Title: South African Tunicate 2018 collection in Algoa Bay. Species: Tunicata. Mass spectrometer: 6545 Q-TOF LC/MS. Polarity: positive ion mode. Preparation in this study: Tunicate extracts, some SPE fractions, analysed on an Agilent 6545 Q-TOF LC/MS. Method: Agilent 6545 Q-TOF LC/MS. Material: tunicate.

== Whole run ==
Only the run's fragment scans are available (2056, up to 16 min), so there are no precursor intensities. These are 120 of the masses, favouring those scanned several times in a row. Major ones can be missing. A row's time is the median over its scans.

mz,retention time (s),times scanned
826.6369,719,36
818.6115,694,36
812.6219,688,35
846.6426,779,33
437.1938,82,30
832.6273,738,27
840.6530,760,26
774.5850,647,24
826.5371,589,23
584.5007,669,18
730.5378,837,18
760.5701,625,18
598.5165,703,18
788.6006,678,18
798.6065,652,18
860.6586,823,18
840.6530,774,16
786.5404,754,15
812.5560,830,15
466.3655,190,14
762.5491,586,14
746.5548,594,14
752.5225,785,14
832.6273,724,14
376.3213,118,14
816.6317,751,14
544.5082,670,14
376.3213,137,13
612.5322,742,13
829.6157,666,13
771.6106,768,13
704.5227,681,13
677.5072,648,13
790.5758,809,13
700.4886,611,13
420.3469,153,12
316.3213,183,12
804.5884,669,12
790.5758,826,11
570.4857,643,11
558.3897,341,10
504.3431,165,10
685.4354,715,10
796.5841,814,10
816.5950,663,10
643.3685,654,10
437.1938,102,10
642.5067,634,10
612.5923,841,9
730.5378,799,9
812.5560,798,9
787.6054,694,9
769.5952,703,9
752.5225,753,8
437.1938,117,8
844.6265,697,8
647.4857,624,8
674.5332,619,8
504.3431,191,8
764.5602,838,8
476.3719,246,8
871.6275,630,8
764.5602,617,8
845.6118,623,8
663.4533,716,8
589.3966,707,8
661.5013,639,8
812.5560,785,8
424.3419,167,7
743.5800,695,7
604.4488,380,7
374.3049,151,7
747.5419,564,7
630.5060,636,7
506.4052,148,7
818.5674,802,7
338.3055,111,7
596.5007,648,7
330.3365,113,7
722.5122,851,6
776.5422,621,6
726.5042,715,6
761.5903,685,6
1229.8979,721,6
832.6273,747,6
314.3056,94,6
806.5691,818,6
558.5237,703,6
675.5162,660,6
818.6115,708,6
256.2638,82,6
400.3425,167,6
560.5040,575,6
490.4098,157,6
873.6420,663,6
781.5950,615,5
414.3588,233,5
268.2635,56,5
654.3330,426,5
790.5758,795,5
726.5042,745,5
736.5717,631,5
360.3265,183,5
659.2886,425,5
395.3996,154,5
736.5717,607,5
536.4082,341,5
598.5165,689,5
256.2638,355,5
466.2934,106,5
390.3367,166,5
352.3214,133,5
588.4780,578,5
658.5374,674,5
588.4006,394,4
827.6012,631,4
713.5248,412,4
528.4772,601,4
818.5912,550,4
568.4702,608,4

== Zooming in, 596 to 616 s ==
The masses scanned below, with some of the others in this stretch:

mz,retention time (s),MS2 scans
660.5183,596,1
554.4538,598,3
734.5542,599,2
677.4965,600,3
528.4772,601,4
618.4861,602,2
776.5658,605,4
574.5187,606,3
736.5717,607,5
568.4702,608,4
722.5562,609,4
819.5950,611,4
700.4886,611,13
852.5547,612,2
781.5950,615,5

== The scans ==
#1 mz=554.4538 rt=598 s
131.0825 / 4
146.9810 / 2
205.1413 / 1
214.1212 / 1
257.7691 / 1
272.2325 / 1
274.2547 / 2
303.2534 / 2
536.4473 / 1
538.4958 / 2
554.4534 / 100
Ion formula probably C34H61NNaO3+. This ion alone may not settle the call.

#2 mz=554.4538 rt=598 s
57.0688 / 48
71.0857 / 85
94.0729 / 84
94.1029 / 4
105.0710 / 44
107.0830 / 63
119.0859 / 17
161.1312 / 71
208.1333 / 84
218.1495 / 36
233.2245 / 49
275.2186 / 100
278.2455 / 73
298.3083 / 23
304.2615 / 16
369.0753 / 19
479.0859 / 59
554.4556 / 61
Ion formula probably C34H61NNaO3+. This ion alone may not settle the call. (p = 0.76).
Annotated peaks: m/z 57.0688 C4H9+ | m/z 71.0857 C5H11+ | m/z 119.0859 C9H11+ | m/z 161.1312 C12H17+ | m/z 208.1333 C12H18NO2+ | m/z 298.3083 C19H40NO+ | m/z 554.4556 precursor

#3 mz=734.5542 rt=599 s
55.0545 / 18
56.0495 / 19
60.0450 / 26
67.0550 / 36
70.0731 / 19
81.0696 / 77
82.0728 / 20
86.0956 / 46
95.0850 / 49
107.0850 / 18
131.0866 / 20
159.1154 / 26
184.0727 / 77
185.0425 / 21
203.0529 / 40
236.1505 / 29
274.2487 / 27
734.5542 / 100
Fragments with one fitting formula: 159.1154 C12H15+, 107.0850 C8H11+, 95.0850 C7H11+, 86.0956 C5H12N+, 81.0696 C6H9+, 60.0450 C2H6NO+, 56.0495 C3H6N+, 55.0545 C4H7+. No confident formula. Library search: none.

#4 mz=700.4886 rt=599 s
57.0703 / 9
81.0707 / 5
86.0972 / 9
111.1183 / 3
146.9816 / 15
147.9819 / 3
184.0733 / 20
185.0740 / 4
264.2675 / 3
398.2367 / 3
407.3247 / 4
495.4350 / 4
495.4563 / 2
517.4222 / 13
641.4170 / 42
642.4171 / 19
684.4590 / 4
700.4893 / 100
Ion formula C36H72NNaO8P+; adduct and structure open. This scan alone may not settle the call.

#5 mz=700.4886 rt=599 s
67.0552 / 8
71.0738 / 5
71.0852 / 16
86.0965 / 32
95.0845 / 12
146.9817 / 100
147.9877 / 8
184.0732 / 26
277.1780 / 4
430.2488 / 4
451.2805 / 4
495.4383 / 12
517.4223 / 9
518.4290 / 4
Probably PC 28:0, C36H72NO8P, as [M+Na]+. (p = 0.83).
Annotated peaks: m/z 71.0852 C5H11+ | m/z 86.0965 C5H12N+ | m/z 95.0845 C7H11+ | m/z 146.9817 C2H5NaO4P+

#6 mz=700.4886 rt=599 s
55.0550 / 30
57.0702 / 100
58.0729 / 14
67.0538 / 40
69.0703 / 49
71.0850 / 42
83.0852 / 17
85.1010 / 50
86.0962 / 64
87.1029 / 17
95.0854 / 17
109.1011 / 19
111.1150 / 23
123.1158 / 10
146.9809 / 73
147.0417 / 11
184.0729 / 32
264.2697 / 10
Tentative: PC 28:0 (C36H72NO8P, [M+Na]+). Compound class: phosphatidylcholine.
Annotated peaks: m/z 55.0550 C4H7+ | m/z 57.0702 C4H9+ | m/z 67.0538 C5H7+ | m/z 69.0703 C5H9+ | m/z 71.0850 C5H11+ | m/z 83.0852 C6H11+ | m/z 85.1010 C6H13+ | m/z 86.0962 C5H12N+ | m/z 95.0854 C7H11+ | m/z 109.1011 C8H13+ | m/z 123.1158 C9H15+ | m/z 146.9809 C2H5NaO4P+

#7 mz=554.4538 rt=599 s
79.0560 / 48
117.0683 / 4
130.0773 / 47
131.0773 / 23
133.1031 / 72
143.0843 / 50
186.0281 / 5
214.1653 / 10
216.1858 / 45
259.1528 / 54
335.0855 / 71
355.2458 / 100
Ion formula probably C34H61NNaO3+. This ion alone may not settle the call. (p = 0.71).
Annotated peaks: m/z 130.0773 C10H10+• | m/z 143.0843 C11H11+ | m/z 216.1858 C16H24+• | m/z 259.1528 C14H22NNaO2+• | m/z 355.2458 C21H34NNaO2+•

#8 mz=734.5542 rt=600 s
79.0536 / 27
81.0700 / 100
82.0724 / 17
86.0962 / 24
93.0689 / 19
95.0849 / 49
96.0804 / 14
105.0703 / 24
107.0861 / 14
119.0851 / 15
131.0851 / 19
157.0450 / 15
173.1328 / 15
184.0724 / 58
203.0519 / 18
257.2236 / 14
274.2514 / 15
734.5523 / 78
Fragments with one fitting formula: 173.1328 C13H17+, 131.0851 C10H11+, 119.0851 C9H11+, 107.0861 C8H11+, 105.0703 C8H9+, 96.0804 C6H10N+, 95.0849 C7H11+, 93.0689 C7H9+, 86.0962 C5H12N+, 81.0700 C6H9+, 79.0536 C6H7+. Candidate ion formulas, none certain: C41H77NNaO8+, score 0.14. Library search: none.

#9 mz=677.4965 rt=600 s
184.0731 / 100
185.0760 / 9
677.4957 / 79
Ion formula probably C36H71NO8P+. The selected precursor is its M+1 isotope peak. (p = 0.50)

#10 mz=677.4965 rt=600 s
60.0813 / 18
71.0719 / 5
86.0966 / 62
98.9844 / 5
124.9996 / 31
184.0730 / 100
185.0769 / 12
Fragments with one fitting formula: 86.0966 C5H12N+, 60.0813 C3H10N+. No confident formula. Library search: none.

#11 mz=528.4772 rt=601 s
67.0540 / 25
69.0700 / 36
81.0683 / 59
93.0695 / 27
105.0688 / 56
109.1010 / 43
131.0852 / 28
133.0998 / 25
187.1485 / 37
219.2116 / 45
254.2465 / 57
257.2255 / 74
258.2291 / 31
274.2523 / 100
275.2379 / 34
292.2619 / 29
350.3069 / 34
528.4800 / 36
Ion formula probably C35H62NO2+. (p = 0.58).
Annotated peaks: m/z 67.0540 C5H7+ | m/z 69.0700 C5H9+ | m/z 93.0695 C7H9+ | m/z 105.0688 C8H9+ | m/z 109.1010 C8H13+ | m/z 131.0852 C10H11+ | m/z 133.0998 C10H13+ | m/z 187.1485 C14H19+ | m/z 254.2465 C16H32NO+ | m/z 257.2255 C19H29+ | m/z 274.2523 C19H32N+ | m/z 292.2619 C19H34NO+ | m/z 528.4800 precursor

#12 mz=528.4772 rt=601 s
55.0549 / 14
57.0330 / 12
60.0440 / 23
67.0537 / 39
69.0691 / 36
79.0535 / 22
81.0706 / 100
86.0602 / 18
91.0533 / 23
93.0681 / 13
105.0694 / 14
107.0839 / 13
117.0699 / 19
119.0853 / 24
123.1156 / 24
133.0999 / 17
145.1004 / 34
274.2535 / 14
Fragments with one fitting formula: 145.1004 C11H13+, 133.0999 C10H13+, 123.1156 C9H15+, 119.0853 C9H11+, 117.0699 C9H9+, 105.0694 C8H9+, 91.0533 C7H7+, 86.0602 C4H8NO+, 79.0535 C6H7+, 69.0691 C5H9+, 67.0537 C5H7+, 60.0440 C2H6NO+, 57.0330 C3H5O+, 55.0549 C4H7+. Often a marker: 91.0533 (benzyl or tropylium); isomers are possible. No confident formula. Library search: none.

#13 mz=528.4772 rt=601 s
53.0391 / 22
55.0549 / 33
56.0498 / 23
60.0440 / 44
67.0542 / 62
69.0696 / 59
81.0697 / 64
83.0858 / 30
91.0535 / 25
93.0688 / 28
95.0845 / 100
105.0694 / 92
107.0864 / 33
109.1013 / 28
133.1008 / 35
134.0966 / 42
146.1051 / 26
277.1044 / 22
Candidate ion formulas, none certain: C35H62NO2+, score 0.81. Top candidate: [M+H]+ of C35H61NO2. Under C35H62NO2+: peaks explained: 134.0966 C9H12N+, 133.1008 C10H13+, 109.1013 C8H13+, 105.0694 C8H9+, 95.0845 C7H11+, 93.0688 C7H9+, 91.0535 C7H7+, 83.0858 C6H11+, 81.0697 C6H9+, 69.0696 C5H9+, 67.0542 C5H7+, 60.0440 C2H6NO+, 56.0498 C3H6N+, 55.0549 C4H7+, 53.0391 C4H5+. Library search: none.

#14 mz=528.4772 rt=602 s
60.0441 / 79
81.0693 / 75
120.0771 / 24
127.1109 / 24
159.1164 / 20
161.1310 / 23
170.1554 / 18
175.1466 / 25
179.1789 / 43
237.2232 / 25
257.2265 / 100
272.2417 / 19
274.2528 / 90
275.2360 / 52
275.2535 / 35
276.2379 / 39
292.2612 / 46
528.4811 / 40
Candidate ion formulas, none certain: C35H62NO2+, score 0.79. Top candidate: [M+H]+ of C35H61NO2. Under C35H62NO2+: assigned product ions: 292.2612 C19H34NO+, 275.2360 C19H31O+, 274.2528 C19H32N+, 257.2265 C19H29+, 179.1789 C13H23+, 175.1466 C13H19+, 161.1310 C12H17+, 159.1164 C12H15+, 127.1109 C8H15O+, 81.0693 C6H9+, 60.0441 C2H6NO+. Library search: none.

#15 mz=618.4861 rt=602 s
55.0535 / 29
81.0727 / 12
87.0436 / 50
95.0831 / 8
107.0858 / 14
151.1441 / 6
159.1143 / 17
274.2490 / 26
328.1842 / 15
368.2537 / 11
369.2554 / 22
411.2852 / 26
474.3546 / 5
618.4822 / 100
Ion formula probably C34H69NO6P+. (p = 0.51).
Annotated peaks: m/z 55.0535 C4H7+ | m/z 87.0436 C4H7O2+ | m/z 107.0858 C8H11+ | m/z 368.2537 C17H39NO5P+ | m/z 411.2852 C20H44O6P+ | m/z 618.4822 precursor

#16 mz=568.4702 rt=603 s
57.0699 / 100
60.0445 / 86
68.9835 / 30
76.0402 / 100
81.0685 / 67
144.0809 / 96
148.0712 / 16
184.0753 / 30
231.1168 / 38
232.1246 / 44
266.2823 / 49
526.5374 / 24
Fragments with one fitting formula: 144.0809 C10H10N+, 60.0445 C2H6NO+, 57.0699 C4H9+. No confident formula. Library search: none.

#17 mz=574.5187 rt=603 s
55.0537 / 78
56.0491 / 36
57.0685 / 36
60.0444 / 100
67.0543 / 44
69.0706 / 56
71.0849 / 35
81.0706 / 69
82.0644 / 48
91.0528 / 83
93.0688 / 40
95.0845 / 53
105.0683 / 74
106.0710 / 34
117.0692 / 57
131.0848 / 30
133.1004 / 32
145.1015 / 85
Ion formula C37H68NO3+; adduct and structure open. This scan alone may not settle the call. (p = 0.94).
Annotated peaks: m/z 55.0537 C4H7+ | m/z 56.0491 C3H6N+ | m/z 60.0444 C2H6NO+ | m/z 67.0543 C5H7+ | m/z 69.0706 C5H9+ | m/z 71.0849 C5H11+ | m/z 81.0706 C6H9+ | m/z 82.0644 C5H8N+ | m/z 93.0688 C7H9+ | m/z 95.0845 C7H11+ | m/z 117.0692 C9H9+ | m/z 131.0848 C10H11+ | m/z 133.1004 C10H13+ | m/z 145.1015 C11H13+

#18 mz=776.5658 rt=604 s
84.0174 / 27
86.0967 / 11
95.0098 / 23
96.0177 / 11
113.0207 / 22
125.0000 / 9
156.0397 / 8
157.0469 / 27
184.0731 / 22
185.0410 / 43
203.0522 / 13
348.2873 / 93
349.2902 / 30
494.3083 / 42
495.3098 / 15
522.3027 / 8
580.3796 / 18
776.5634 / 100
Probably HexCer 37:3;O3, C43H79NO9, as [M+Na]+. (p = 0.80).
Annotated peaks: m/z 86.0967 C5H12N+ | m/z 95.0098 C3H4NaO2+ | m/z 113.0207 C3H6NaO3+ | m/z 157.0469 C5H10NaO4+ | m/z 185.0410 C6H10NaO5+ | m/z 203.0522 C6H12NaO6+ | m/z 522.3027 C26H45NNaO8+ | m/z 776.5634 precursor

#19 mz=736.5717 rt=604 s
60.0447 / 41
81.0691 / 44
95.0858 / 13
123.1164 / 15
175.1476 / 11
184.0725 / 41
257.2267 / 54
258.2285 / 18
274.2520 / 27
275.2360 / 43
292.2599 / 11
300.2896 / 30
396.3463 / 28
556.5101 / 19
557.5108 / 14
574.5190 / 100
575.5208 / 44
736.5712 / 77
Neutral losses: C6H10O5 to 574.5190. Fragments with one fitting formula: 123.1164 C9H15+, 95.0858 C7H11+, 81.0691 C6H9+, 60.0447 C2H6NO+. No confident formula. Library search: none.

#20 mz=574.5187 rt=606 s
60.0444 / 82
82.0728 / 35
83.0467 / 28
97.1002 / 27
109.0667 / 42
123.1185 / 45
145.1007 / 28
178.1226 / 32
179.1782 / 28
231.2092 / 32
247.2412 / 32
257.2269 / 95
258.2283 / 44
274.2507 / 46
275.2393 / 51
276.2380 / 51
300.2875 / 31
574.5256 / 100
Fragments with one fitting formula: 145.1007 C11H13+, 97.1002 C7H13+, 60.0444 C2H6NO+. No confident formula. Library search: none.

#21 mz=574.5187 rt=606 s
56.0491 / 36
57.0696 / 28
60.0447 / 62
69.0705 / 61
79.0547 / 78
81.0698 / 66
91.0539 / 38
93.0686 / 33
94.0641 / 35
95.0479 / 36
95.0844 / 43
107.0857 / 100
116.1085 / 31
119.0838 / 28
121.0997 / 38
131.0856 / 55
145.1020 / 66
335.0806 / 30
Ion formula probably C37H68NO3+. (p = 0.58).
Annotated peaks: m/z 56.0491 C3H6N+ | m/z 57.0696 C4H9+ | m/z 60.0447 C2H6NO+ | m/z 69.0705 C5H9+ | m/z 79.0547 C6H7+ | m/z 81.0698 C6H9+ | m/z 91.0539 C7H7+ | m/z 94.0641 C6H8N+ | m/z 95.0479 C6H7O+ | m/z 95.0844 C7H11+ | m/z 107.0857 C8H11+ | m/z 131.0856 C10H11+

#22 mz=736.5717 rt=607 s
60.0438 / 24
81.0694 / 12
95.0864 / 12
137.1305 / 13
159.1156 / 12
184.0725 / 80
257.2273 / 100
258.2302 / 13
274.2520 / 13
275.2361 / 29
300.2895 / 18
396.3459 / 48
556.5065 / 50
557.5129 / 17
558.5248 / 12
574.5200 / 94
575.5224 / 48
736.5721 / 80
Neutral losses: C6H12O6 to 556.5065. Fragments with one fitting formula: 159.1156 C12H15+, 81.0694 C6H9+, 60.0438 C2H6NO+. No confident formula. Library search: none.

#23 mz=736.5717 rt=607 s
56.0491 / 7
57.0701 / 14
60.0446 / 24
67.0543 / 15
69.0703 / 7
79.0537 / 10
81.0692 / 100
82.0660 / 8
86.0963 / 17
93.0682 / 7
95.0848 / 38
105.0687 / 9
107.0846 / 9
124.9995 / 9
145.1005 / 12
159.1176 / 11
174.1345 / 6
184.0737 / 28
Probably HexCer 37:3;O3, C43H79NO9, as [M+H-H2O]+. This scan alone may not settle the call. (p = 0.73).
Annotated peaks: m/z 56.0491 C3H6N+ | m/z 57.0701 C4H9+ | m/z 60.0446 C2H6NO+ | m/z 67.0543 C5H7+ | m/z 69.0703 C5H9+ | m/z 79.0537 C6H7+ | m/z 81.0692 C6H9+ | m/z 86.0963 C5H12N+ | m/z 95.0848 C7H11+ | m/z 105.0687 C8H9+ | m/z 107.0846 C8H11+ | m/z 145.1005 C11H13+

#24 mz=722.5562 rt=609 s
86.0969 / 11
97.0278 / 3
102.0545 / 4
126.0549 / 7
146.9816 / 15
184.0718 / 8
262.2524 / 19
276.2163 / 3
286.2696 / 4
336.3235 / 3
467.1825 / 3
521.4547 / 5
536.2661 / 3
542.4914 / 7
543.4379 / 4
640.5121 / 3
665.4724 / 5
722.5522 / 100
Neutral losses: C6H12O6 to 542.4914. Fragments with one fitting formula: 126.0549 C6H8NO2+, 102.0545 C4H8NO2+, 86.0969 C5H12N+. No confident formula. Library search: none.

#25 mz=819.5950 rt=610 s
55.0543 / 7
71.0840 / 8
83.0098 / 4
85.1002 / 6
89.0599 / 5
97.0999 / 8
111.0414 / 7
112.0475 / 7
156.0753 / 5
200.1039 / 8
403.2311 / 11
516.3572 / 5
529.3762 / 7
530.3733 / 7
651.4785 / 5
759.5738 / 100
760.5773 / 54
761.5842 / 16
Neutral losses: C2H4O2 to 759.5738. Fragments with one fitting formula: 156.0753 C6H10N3O2+, 89.0599 C4H9O2+, 85.1002 C6H13+, 55.0543 C4H7+. No confident formula. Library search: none.

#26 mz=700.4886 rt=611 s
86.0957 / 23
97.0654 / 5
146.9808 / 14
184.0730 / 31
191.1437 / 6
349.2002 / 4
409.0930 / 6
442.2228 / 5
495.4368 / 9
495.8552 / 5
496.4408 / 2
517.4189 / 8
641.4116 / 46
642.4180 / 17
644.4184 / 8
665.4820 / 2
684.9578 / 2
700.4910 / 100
C36H72NNaO8P+; most likely C36H72NO8P as [M+Na]+. No structure assigned. (p = 0.93). Class: Glycerophospholipids.
Annotated peaks: m/z 86.0957 C5H12N+ | m/z 97.0654 C6H9O+ | m/z 146.9808 C2H5NaO4P+ | m/z 349.2002 C20H29O5+ | m/z 517.4189 C31H58NaO4+ | m/z 641.4116 C33H63NaO8P+ (C3H9N lost) | m/z 700.4910 precursor

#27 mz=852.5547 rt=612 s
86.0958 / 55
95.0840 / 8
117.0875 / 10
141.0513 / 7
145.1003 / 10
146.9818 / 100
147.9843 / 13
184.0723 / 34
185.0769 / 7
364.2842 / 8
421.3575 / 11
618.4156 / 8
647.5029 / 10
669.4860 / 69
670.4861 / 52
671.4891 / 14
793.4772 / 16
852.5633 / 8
Neutral losses: C3H9N to 793.4772. Fragments with one fitting formula: 145.1003 C11H13+, 86.0958 C5H12N+. No confident formula. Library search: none.

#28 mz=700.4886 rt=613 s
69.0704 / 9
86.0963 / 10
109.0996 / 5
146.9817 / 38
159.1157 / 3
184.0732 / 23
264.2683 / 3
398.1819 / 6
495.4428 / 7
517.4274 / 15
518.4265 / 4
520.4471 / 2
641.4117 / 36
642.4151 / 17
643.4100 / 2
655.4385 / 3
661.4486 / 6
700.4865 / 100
C36H72NNaO8P+; most likely C36H72NO8P as [M+Na]+. No structure assigned. (p = 0.93). Class: Glycerophospholipids.
Annotated peaks: m/z 69.0704 C5H9+ | m/z 86.0963 C5H12N+ | m/z 146.9817 C2H5NaO4P+ | m/z 159.1157 C12H15+ | m/z 264.2683 C18H34N+ | m/z 495.4428 C34H57NO+• | m/z 641.4117 C33H63NaO8P+ (C3H9N lost) | m/z 700.4865 precursor

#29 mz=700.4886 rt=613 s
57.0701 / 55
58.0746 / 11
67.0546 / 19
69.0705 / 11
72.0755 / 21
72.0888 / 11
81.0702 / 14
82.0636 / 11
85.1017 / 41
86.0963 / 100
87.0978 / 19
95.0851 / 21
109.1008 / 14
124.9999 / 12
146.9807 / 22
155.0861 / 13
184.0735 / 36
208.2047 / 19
C36H72NO8P, [M+Na]+: PC 28:0 or an isomer (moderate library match).
Annotated peaks: m/z 57.0701 C4H9+ | m/z 67.0546 C5H7+ | m/z 69.0705 C5H9+ | m/z 81.0702 C6H9+ | m/z 85.1017 C6H13+ | m/z 86.0963 C5H12N+ | m/z 95.0851 C7H11+ | m/z 109.1008 C8H13+ | m/z 146.9807 C2H5NaO4P+

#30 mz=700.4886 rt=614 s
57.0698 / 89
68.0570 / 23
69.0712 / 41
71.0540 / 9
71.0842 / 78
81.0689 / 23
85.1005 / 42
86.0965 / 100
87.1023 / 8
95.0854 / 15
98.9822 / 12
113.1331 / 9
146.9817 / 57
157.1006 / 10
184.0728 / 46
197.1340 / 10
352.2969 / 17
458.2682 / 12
Probably PC 28:0, C36H72NO8P, as [M+Na]+. (p = 0.87).
Annotated peaks: m/z 57.0698 C4H9+ | m/z 81.0689 C6H9+ | m/z 85.1005 C6H13+ | m/z 86.0965 C5H12N+ | m/z 95.0854 C7H11+ | m/z 146.9817 C2H5NaO4P+ | m/z 157.1006 C12H13+

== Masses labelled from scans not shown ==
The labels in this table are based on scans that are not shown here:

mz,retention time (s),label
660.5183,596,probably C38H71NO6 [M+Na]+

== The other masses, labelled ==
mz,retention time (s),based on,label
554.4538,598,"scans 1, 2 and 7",tentatively C34H61NNaO3+
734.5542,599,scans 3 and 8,unlabelled
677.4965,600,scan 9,perhaps an isotope peak of C36H71NO8P+
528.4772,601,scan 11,tentatively C35H62NO2+
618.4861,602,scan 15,tentatively C34H69NO6P+
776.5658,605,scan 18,"likely HexCer 37:3;O3, C43H79NO9 [M+Na]+"
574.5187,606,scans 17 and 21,probably C37H68NO3+
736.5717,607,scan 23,"likely HexCer 37:3;O3, C43H79NO9 [M+H-H2O]+"
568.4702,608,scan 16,unlabelled
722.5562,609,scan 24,unlabelled
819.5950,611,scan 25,unlabelled
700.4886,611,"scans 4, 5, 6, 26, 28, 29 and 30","likely PC 28:0, C36H72NO8P [M+Na]+"
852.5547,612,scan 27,unlabelled
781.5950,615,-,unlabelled